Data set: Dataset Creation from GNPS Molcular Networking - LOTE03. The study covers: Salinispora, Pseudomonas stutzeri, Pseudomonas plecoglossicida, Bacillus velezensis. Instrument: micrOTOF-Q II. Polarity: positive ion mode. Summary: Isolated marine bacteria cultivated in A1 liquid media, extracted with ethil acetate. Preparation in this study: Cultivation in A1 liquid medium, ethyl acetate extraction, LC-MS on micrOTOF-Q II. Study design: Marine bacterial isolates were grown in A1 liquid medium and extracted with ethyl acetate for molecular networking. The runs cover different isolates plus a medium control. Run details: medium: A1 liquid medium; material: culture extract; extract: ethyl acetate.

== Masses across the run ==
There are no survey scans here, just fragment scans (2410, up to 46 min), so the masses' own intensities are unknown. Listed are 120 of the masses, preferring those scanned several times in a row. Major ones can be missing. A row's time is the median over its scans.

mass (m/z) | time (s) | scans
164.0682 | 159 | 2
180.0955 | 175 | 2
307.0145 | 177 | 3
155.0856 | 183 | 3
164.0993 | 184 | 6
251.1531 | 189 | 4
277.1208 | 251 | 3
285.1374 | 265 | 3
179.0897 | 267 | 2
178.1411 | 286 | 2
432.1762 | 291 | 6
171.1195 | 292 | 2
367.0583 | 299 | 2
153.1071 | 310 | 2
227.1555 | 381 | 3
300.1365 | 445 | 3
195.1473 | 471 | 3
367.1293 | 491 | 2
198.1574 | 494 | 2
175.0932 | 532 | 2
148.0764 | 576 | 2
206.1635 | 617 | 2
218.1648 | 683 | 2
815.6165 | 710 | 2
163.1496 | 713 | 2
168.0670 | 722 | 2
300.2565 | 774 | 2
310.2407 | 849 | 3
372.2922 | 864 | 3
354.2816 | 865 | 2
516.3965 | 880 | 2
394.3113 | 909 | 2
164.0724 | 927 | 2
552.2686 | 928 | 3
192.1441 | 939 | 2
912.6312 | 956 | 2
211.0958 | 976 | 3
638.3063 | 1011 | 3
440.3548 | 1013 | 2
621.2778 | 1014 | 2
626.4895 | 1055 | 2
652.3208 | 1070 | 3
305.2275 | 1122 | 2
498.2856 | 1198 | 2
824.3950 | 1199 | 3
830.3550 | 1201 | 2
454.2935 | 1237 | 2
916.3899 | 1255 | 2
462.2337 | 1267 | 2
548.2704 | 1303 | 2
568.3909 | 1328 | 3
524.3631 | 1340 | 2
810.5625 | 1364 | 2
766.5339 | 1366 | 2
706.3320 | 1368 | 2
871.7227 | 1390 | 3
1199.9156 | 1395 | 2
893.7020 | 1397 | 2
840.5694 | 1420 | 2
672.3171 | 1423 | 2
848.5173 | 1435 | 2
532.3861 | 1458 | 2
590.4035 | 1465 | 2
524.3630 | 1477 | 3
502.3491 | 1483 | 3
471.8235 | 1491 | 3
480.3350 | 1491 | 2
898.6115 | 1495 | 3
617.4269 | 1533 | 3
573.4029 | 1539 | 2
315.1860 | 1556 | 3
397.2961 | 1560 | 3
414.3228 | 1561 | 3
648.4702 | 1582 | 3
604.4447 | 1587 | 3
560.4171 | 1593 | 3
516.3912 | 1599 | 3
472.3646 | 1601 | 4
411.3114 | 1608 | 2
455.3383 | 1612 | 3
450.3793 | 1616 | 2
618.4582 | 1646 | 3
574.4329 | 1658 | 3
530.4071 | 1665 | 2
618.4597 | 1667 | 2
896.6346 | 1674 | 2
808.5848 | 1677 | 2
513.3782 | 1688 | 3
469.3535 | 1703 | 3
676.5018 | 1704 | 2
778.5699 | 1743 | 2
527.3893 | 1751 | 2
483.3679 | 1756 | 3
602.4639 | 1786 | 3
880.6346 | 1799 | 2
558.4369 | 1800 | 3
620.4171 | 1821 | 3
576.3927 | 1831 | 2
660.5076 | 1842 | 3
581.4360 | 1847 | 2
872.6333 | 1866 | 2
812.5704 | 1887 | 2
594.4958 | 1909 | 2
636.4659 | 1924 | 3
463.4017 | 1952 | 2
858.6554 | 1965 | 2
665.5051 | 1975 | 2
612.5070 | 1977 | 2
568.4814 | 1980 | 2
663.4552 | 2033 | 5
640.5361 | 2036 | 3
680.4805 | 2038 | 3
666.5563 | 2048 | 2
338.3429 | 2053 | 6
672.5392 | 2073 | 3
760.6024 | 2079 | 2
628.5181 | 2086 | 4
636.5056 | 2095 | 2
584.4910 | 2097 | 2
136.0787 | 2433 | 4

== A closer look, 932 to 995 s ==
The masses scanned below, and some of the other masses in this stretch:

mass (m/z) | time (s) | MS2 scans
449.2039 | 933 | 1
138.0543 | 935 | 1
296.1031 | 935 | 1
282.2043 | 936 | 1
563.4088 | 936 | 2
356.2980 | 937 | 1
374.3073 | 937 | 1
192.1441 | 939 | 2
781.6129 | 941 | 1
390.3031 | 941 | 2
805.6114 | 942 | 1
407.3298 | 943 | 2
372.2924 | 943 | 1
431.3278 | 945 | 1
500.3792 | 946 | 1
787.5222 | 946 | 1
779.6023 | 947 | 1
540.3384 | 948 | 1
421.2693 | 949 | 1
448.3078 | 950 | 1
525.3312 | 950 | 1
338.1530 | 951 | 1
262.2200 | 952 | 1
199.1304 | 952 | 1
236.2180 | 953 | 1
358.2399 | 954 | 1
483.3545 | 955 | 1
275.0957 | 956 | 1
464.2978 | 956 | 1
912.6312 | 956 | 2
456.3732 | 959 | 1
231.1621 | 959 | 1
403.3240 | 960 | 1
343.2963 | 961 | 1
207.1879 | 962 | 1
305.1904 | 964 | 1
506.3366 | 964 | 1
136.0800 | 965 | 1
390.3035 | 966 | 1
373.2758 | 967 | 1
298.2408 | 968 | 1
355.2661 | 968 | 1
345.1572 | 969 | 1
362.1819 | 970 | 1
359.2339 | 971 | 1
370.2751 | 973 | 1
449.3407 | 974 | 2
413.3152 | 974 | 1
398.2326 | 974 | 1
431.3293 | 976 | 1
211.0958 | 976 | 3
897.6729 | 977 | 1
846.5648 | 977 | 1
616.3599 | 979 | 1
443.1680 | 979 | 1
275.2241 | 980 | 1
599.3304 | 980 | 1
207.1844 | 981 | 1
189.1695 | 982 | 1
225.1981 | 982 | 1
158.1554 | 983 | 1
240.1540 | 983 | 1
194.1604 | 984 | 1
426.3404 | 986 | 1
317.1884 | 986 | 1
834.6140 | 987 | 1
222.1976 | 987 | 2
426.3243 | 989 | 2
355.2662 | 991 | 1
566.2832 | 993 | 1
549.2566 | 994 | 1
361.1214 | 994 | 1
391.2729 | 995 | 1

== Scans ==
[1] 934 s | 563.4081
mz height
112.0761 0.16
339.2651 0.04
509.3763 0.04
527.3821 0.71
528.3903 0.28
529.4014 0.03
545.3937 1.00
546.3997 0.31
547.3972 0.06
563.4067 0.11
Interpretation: C32H55N2O6+; most likely C32H54N2O6 as [M+H]+. No structure assigned.
Assigned peaks: 112.0761: C6H10NO+; 509.3763: C32H49N2O3+ loss of 3 H2O; 527.3821: C32H51N2O4+ loss of 2 H2O; 545.3937: C32H53N2O5+ loss of H2O; 563.4067: precursor
Candidates for C32H54N2O6 [M+H]+, with the chance of each: CC(=O)NC(CCCCNC1CCC2(C)C(C1)CC(O)C1C2CCC2(C)C(C(C)CCC(=O)O)CCC12)C(=O)O, p=0.12; CC(=O)NC(CCCCNC(=O)CCC(C)C1CCC2C3C(O)CC4CC(O)CCC4(C)C3CCC12C)C(=O)O (in silico), p=0.04; none of these, p=0.84

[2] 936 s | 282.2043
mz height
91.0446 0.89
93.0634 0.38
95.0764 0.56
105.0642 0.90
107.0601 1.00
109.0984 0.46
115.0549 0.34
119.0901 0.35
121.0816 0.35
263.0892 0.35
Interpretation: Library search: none. No confident formula.

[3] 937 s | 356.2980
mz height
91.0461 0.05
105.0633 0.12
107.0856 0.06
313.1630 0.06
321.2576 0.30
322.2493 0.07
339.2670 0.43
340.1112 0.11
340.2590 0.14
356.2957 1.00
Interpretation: Best ion formula, uncertain: C24H38NO+.
Assigned peaks: 107.0856: C8H11+; 321.2576: C24H33+ loss of H2O + NH3; 339.2670: C24H35O+ loss of NH3; 356.2957: precursor

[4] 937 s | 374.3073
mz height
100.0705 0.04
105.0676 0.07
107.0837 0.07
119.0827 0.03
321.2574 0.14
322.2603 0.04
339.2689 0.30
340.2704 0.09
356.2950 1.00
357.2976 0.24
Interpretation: The ion is C24H40NO2+.
Assigned peaks: 321.2574: C24H33+ loss of 2 H2O + NH3; 339.2689: C24H35O+ loss of H2O + NH3; 356.2950: C24H38NO+ loss of H2O

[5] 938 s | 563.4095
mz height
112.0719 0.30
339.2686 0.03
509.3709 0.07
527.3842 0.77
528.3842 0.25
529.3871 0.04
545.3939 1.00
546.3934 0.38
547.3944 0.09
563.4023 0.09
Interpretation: C32H55N2O6+; most likely C32H54N2O6 as [M+H]+. No structure assigned.
Assigned peaks: 509.3709: C32H49N2O3+ loss of 3 H2O; 527.3842: C32H51N2O4+ loss of 2 H2O; 545.3939: C32H53N2O5+ loss of H2O; 563.4023: precursor
Candidates for C32H54N2O6 [M+H]+, with the chance of each: CC(=O)NC(CCCCNC1CCC2(C)C(C1)CC(O)C1C2CCC2(C)C(C(C)CCC(=O)O)CCC12)C(=O)O, p=0.12; CC(=O)NC(CCCCNC(=O)CCC(C)C1CCC2C3C(O)CC4CC(O)CCC4(C)C3CCC12C)C(=O)O (in silico), p=0.04; none of these, p=0.84

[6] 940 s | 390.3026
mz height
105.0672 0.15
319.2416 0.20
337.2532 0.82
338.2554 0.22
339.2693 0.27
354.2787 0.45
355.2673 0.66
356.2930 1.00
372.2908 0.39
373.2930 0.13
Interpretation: The ion is C24H40NO3+. Another ion of the same compound would help confirm this.
Assigned peaks: 319.2416: C24H31+; 337.2532: C24H33O+ loss of 2 H2O + NH3; 354.2787: C24H36NO+ loss of 2 H2O; 355.2673: C24H35O2+ loss of H2O + NH3; 372.2908: C24H38NO2+ loss of H2O

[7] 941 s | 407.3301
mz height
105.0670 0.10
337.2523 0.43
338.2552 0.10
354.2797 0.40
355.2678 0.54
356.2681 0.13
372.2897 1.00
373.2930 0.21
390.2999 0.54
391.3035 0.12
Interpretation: C24H43N2O3+; most likely C24H39NO3 as [M+NH4]+. No structure assigned.
Assigned peaks: 105.0670: C3H9N2O2+; 337.2523: C19H33N2O3+ loss of C5H10; 354.2797: C24H36NO+ loss of 2 H2O + NH3; 372.2897: C24H38NO2+ loss of H2O + NH3; 390.2999: C24H40NO3+ loss of NH3

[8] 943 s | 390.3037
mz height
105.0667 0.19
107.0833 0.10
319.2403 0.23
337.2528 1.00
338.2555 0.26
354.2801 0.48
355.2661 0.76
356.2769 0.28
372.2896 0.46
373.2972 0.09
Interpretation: Appears at about the same time as scan 7, and the two masses fit one molecule, C24H39NO3, as [M+NH4]+ there and [M+H]+ here. The ion is then C24H40NO3+.
Assigned peaks: 319.2403: C24H31+; 337.2528: C24H33O+ loss of 2 H2O + NH3; 354.2801: C24H36NO+ loss of 2 H2O; 355.2661: C24H35O2+ loss of H2O + NH3; 372.2896: C24H38NO2+ loss of H2O

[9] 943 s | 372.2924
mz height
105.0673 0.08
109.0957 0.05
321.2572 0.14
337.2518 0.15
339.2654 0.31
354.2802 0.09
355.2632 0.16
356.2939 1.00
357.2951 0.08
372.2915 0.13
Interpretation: Level 4: C24H38NO2+.
Assigned peaks: 337.2518: C24H33O+ loss of H2O + NH3; 354.2802: C24H36NO+ loss of H2O; 355.2632: C24H35O2+ loss of NH3; 372.2915: precursor

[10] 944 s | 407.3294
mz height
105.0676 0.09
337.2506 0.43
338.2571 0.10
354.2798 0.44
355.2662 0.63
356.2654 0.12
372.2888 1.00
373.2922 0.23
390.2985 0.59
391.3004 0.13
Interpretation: C24H43N2O3+; most likely C24H39NO3 as [M+NH4]+. No structure assigned.
Assigned peaks: 105.0676: C3H9N2O2+; 337.2506: C19H33N2O3+ loss of C5H10; 354.2798: C24H36NO+ loss of 2 H2O + NH3; 372.2888: C24H38NO2+ loss of H2O + NH3; 390.2985: C24H40NO3+ loss of NH3

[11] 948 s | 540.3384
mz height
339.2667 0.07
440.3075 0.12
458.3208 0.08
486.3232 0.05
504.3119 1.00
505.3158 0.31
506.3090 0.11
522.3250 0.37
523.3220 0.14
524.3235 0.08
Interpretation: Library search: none. No confident formula. Mass differences fit H2O to 522.3250, 2 H2O to 504.3119.

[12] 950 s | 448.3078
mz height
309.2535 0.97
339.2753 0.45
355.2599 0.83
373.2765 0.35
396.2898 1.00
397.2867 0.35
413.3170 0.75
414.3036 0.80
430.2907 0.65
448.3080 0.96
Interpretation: The ion is C26H42NO5+.

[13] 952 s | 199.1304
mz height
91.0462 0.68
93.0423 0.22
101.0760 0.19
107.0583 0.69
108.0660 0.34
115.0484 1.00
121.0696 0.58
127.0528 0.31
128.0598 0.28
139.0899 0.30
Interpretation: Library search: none. No confident formula. Mass differences fit C3H9NO2 to 108.0660.

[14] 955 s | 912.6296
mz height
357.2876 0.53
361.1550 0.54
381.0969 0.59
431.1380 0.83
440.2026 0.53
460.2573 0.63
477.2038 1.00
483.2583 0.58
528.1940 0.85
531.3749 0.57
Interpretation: Best ion formula, uncertain: C52H86N3O10+. Another ion of the same compound would help confirm this.

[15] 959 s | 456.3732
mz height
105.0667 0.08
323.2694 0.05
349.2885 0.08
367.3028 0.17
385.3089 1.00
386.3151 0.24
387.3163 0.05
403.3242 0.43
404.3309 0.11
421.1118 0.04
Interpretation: C26H50NO5+; most likely C26H46O5 as [M+NH4]+. No structure assigned.
Assigned peaks: 367.3028: C26H39O+; 385.3089: C26H41O2+; 403.3242: C26H43O3+ loss of 2 H2O + NH3
Candidates for C26H46O5 [M+NH4]+, with the chance of each: CC(O)C(O)CCC(C)C1CCC2C3C(O)CC4CC(O)CCC4(C)C3CC(O)C12C, p=0.10; CC(CCC(O)CCO)C1CCC2C3C(O)CC4CC(O)CCC4(C)C3CC(O)C12C, p=0.06; none of these, p=0.84

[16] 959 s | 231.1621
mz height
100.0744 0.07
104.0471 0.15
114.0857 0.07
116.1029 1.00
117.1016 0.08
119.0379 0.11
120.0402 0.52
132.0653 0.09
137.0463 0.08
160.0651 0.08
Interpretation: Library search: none. No confident formula.

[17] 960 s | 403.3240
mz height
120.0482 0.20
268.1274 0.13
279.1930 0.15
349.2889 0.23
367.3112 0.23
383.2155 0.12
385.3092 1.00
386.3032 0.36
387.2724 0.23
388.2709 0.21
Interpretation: Best ion formula, uncertain: C26H43O3+.

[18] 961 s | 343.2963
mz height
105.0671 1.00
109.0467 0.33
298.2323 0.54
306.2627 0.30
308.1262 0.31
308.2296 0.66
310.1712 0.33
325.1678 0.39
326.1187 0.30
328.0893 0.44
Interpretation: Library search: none. No confident formula.

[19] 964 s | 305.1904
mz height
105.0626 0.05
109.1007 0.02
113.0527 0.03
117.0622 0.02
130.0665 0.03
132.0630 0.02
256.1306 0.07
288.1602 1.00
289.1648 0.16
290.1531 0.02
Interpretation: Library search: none. Tentative formulas, best first: C17H25N2O3+ 0.54. If right, neutral C17H24N2O3, [M+H]+. Under C17H25N2O3+: fragments: 288.1602 C17H22NO3+, 256.1306 C16H18NO2+.

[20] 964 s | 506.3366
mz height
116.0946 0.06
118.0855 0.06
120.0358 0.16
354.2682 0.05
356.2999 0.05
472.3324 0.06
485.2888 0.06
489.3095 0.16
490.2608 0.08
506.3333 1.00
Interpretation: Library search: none. No confident formula. Mass differences fit NH3 to 489.3095. By mass alone: 118.0855 C5H12NO2+.

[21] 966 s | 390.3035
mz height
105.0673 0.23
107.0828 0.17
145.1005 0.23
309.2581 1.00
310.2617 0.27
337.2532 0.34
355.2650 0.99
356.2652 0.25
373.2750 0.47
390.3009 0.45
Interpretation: The ion is C24H40NO3+.
Assigned peaks: 145.1005: C11H13+; 309.2581: C23H33+; 337.2532: C24H33O+ loss of 2 H2O + NH3; 355.2650: C24H35O2+ loss of H2O + NH3; 373.2750: C24H37O3+ loss of NH3; 390.3009: precursor

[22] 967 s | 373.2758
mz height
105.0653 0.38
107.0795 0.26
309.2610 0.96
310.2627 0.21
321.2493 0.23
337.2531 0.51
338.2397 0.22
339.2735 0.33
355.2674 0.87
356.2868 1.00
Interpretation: Best ion formula, uncertain: C24H37O3+. Some main peaks are unassigned, so the spectrum may be mixed.

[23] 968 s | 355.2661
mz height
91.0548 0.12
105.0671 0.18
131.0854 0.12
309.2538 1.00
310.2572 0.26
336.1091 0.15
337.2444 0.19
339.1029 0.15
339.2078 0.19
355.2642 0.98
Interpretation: Best ion formula, uncertain: C24H35O2+. Another ion of the same compound would help confirm this. Some main peaks are unassigned, so the spectrum may be mixed.

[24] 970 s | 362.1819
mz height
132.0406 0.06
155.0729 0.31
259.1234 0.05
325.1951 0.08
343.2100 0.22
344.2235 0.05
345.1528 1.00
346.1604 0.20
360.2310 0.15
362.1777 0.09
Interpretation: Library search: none. Tentative formulas, best first: C16H28NO8+ 0.38. Mass differences fit NH3 to 345.1528.

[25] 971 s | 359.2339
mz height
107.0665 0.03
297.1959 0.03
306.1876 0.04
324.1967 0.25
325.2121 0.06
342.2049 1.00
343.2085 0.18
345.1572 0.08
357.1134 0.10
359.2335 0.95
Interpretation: Best ion formula, uncertain: C21H31N2O3+.
Assigned peaks: 324.1967: C21H26NO2+ loss of H2O + NH3; 342.2049: C21H28NO3+ loss of NH3; 359.2335: precursor

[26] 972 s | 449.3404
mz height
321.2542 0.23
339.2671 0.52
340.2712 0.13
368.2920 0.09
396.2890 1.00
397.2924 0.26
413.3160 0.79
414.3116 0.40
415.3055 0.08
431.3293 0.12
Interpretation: C26H45N2O4+; most likely C26H44N2O4 as [M+H]+. No structure assigned.
Assigned peaks: 321.2542: C19H33N2O2+ loss of C7H12O2; 396.2890: C26H38NO2+ loss of 2 H2O + NH3; 413.3160: C26H41N2O2+ loss of 2 H2O; 431.3293: C26H43N2O3+ loss of H2O

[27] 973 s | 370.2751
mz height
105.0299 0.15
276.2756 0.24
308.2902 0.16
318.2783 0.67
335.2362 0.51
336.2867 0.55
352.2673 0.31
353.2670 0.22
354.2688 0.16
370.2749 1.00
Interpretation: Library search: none. No confident formula. Mass differences fit H2S to 336.2867, H2O + NH3 to 335.2362.

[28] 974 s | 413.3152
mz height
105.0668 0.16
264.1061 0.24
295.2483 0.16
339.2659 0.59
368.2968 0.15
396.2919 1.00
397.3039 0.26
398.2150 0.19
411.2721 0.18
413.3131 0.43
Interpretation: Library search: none. Tentative formulas, best first: C26H41N2O2+ 0.60; C19H46N2O5P+ 0.31; C24H42N2NaO2+ 0.09. Under C26H41N2O2+: fragments: 396.2919 C26H38NO2+, 368.2968 C25H38NO+, 339.2659 C24H35O+, 105.0668 C3H9N2O2+.

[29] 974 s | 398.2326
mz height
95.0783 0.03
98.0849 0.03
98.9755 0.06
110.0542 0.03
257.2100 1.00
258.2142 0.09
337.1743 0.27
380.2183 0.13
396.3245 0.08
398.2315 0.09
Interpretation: lysophosphatidylethanolamine; LPE 12:0; C17H36NO7P; [M+H]+.
Assigned peaks: 257.2100: C15H29O3+ loss of C2H8NO4P; 337.1743: C15H30O6P+ loss of C2H7NO; 380.2183: C17H35NO6P+ loss of H2O; 398.2315: precursor

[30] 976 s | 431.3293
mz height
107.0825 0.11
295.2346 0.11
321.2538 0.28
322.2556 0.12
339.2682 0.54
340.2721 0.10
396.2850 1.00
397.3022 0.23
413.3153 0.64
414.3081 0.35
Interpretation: Appears at about the same time as scan 26, and the two masses fit one molecule, C26H44N2O4, as [M+H]+ there and [M+H-H2O]+ here. So this ion is probably C26H43N2O3+.
Assigned peaks: 107.0825: C3H11N2O2+; 321.2538: C19H33N2O2+ loss of C7H10O; 413.3153: C26H41N2O2+ loss of H2O

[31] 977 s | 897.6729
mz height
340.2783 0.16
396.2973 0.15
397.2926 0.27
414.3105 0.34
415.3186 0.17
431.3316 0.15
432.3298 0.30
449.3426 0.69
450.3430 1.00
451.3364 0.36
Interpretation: Appears at about the same time as scan 26, and together they fit one molecule, C26H44N2O4, as [M+H]+ there and [2M+H]+ here. That would make the ion C52H89N4O8+.
Assigned peaks: 340.2783: C22H34N3+; 414.3105: C25H40N3O2+; 450.3430: C23H48NO7+

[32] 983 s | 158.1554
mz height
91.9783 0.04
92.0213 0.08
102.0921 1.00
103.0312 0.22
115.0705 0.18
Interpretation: C9H20NO+; most likely C9H19NO as [M+H]+. No structure assigned.
Assigned peaks: 102.0921: C5H12NO+ loss of C4H8

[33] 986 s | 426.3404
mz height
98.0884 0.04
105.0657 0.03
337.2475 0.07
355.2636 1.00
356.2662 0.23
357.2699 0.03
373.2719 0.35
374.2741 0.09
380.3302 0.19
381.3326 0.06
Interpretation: Best ion formula, uncertain: C28H44NO2+. This scan alone may not settle the call.
Assigned peaks: 355.2636: C24H35O2+ loss of C4H9N; 380.3302: C27H42N+ loss of CH2O2

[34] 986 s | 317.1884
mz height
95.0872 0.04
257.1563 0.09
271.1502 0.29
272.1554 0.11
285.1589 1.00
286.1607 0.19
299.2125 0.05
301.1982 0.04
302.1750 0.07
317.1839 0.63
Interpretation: [M+H]+ of C18H24N2O3; best candidate, uncertain: Amquinate, CCCc1cc2c(O)c(C(=O)OC)cnc2cc1N(CC)CC.
Assigned peaks: 95.0872: C7H11+; 257.1563: C17H21O2+ loss of CH4N2O; 285.1589: C17H21N2O2+ loss of CH4O; 317.1839: precursor
Candidates for C18H24N2O3 [M+H]+, with the chance of each: Amquinate, CCCc1cc2c(O)c(C(=O)OC)cnc2cc1N(CC)CC, p=0.61; none of these, p=0.39

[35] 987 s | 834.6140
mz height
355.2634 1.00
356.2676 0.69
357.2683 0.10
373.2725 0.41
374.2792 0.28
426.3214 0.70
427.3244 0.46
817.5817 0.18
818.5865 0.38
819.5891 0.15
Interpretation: The ion is C48H84NO10+.
Assigned peaks: 355.2634: C24H35O2+; 373.2725: C24H37O3+; 426.3214: C24H44NO5+; 817.5817: C48H81O10+ loss of NH3; 818.5865: C47H80NO10+ loss of CH4

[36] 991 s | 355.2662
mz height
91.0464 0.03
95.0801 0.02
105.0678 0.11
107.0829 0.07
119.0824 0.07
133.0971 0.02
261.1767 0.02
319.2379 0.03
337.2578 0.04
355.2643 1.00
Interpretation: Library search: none. No confident formula.

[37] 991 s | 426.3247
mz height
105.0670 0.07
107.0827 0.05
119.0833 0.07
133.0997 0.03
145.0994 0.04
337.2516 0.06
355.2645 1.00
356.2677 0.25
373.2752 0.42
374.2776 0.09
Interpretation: Neutral formula C24H40O5 ([M+NH4]+); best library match cholic acid, SMILES CC(CCC(=O)O)C1CCC2C3C(O)CC4CC(O)CCC4(C)C3CC(O)C12C.
Assigned peaks: 133.0997: C10H13+; 337.2516: C24H33O+; 355.2645: C24H35O2+; 373.2752: C24H37O3+ loss of 2 H2O + NH3

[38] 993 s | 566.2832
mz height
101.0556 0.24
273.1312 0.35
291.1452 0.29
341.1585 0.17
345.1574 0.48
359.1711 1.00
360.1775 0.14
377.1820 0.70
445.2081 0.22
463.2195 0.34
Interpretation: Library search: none. Tentative formulas, best first: C25H44NO13+ 0.59. If right, neutral C25H40O13, [M+NH4]+. Under C25H44NO13+: assigned ions: 463.2195 C21H35O11+, 445.2081 C21H33O10+, 377.1820 C17H29O9+, 359.1711 C17H27O8+, 345.1574 C16H25O8+, 341.1585 C17H25O7+, 291.1452 C13H23O7+, 273.1312 C13H21O6+.

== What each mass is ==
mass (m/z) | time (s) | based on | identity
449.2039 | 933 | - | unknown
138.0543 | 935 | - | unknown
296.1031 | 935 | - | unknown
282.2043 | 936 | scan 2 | unknown
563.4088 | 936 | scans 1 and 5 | probably C32H54N2O6 [M+H]+
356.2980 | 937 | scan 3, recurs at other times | tentatively C24H38NO+ (perhaps background, or a peak's tail)
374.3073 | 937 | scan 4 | C24H40NO2+
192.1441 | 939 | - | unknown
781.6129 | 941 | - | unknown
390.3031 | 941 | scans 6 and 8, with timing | probably [M+H]+ of the molecule that gives 407.3298 (C24H39NO3)
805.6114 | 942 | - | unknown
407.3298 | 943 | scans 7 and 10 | probably C24H39NO3 [M+NH4]+
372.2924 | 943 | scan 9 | C24H38NO2+
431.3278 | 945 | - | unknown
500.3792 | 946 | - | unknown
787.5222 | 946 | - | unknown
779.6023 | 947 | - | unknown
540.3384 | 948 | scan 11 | unknown
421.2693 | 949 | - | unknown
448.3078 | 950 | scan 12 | probably C26H42NO5+
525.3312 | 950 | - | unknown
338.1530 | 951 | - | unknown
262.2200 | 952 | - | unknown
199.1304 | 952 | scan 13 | unknown
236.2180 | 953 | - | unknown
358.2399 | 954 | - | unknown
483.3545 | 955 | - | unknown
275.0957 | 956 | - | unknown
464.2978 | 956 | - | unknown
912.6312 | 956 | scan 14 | tentatively C52H86N3O10+
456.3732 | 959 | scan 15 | probably C26H46O5 [M+NH4]+
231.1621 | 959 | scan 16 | unknown
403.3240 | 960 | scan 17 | tentatively C26H43O3+
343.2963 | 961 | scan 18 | unknown
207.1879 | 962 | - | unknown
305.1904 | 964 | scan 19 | unknown
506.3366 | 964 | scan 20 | unknown
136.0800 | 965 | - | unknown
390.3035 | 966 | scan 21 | C24H40NO3+
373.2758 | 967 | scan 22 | tentatively C24H37O3+ (the spectrum may be mixed)
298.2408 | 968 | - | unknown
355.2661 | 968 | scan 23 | tentatively C24H35O2+ (the spectrum may be mixed)
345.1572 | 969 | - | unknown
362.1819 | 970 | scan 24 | unknown
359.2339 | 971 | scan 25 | tentatively C21H31N2O3+
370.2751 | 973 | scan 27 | unknown
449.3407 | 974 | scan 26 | probably C26H44N2O4 [M+H]+
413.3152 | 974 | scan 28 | unknown
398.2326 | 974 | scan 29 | LPE 12:0, C17H36NO7P [M+H]+
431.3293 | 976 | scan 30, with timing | probably [M+H-H2O]+ of the molecule that gives 449.3407 (C26H44N2O4)
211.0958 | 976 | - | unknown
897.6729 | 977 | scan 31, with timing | probably [2M+H]+ of the molecule that gives 449.3407 (C26H44N2O4)
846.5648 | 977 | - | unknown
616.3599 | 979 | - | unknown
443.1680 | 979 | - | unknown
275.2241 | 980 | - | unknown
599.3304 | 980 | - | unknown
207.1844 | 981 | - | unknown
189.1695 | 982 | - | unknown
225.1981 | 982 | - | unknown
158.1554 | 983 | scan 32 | probably C9H19NO [M+H]+
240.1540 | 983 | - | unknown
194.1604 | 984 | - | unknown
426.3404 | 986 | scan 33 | tentatively C28H44NO2+
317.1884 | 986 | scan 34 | tentatively Amquinate, C18H24N2O3 [M+H]+
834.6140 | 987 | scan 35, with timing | probably [2M+NH4]+ of the molecule that gives 426.3243 (putatively cholic acid)
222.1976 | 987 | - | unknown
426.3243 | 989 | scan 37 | putatively cholic acid, C24H40O5 [M+NH4]+
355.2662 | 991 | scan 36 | unknown
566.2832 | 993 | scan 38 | unknown
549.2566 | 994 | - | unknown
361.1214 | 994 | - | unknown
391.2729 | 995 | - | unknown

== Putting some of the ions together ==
- At 943 s, 2 masses probably come from one molecule, C24H39NO3: 407.3298 [M+NH4]+ and 390.3031 [M+H]+.
- At 974 s, 3 masses probably come from one molecule, C26H44N2O4: 449.3407 [M+H]+, 431.3293 [M+H-H2O]+ and 897.6729 [2M+H]+.
- At 989 s, 2 masses probably come from one molecule, putatively cholic acid (C24H40O5): 426.3243 [M+NH4]+ and 834.6140 [2M+NH4]+.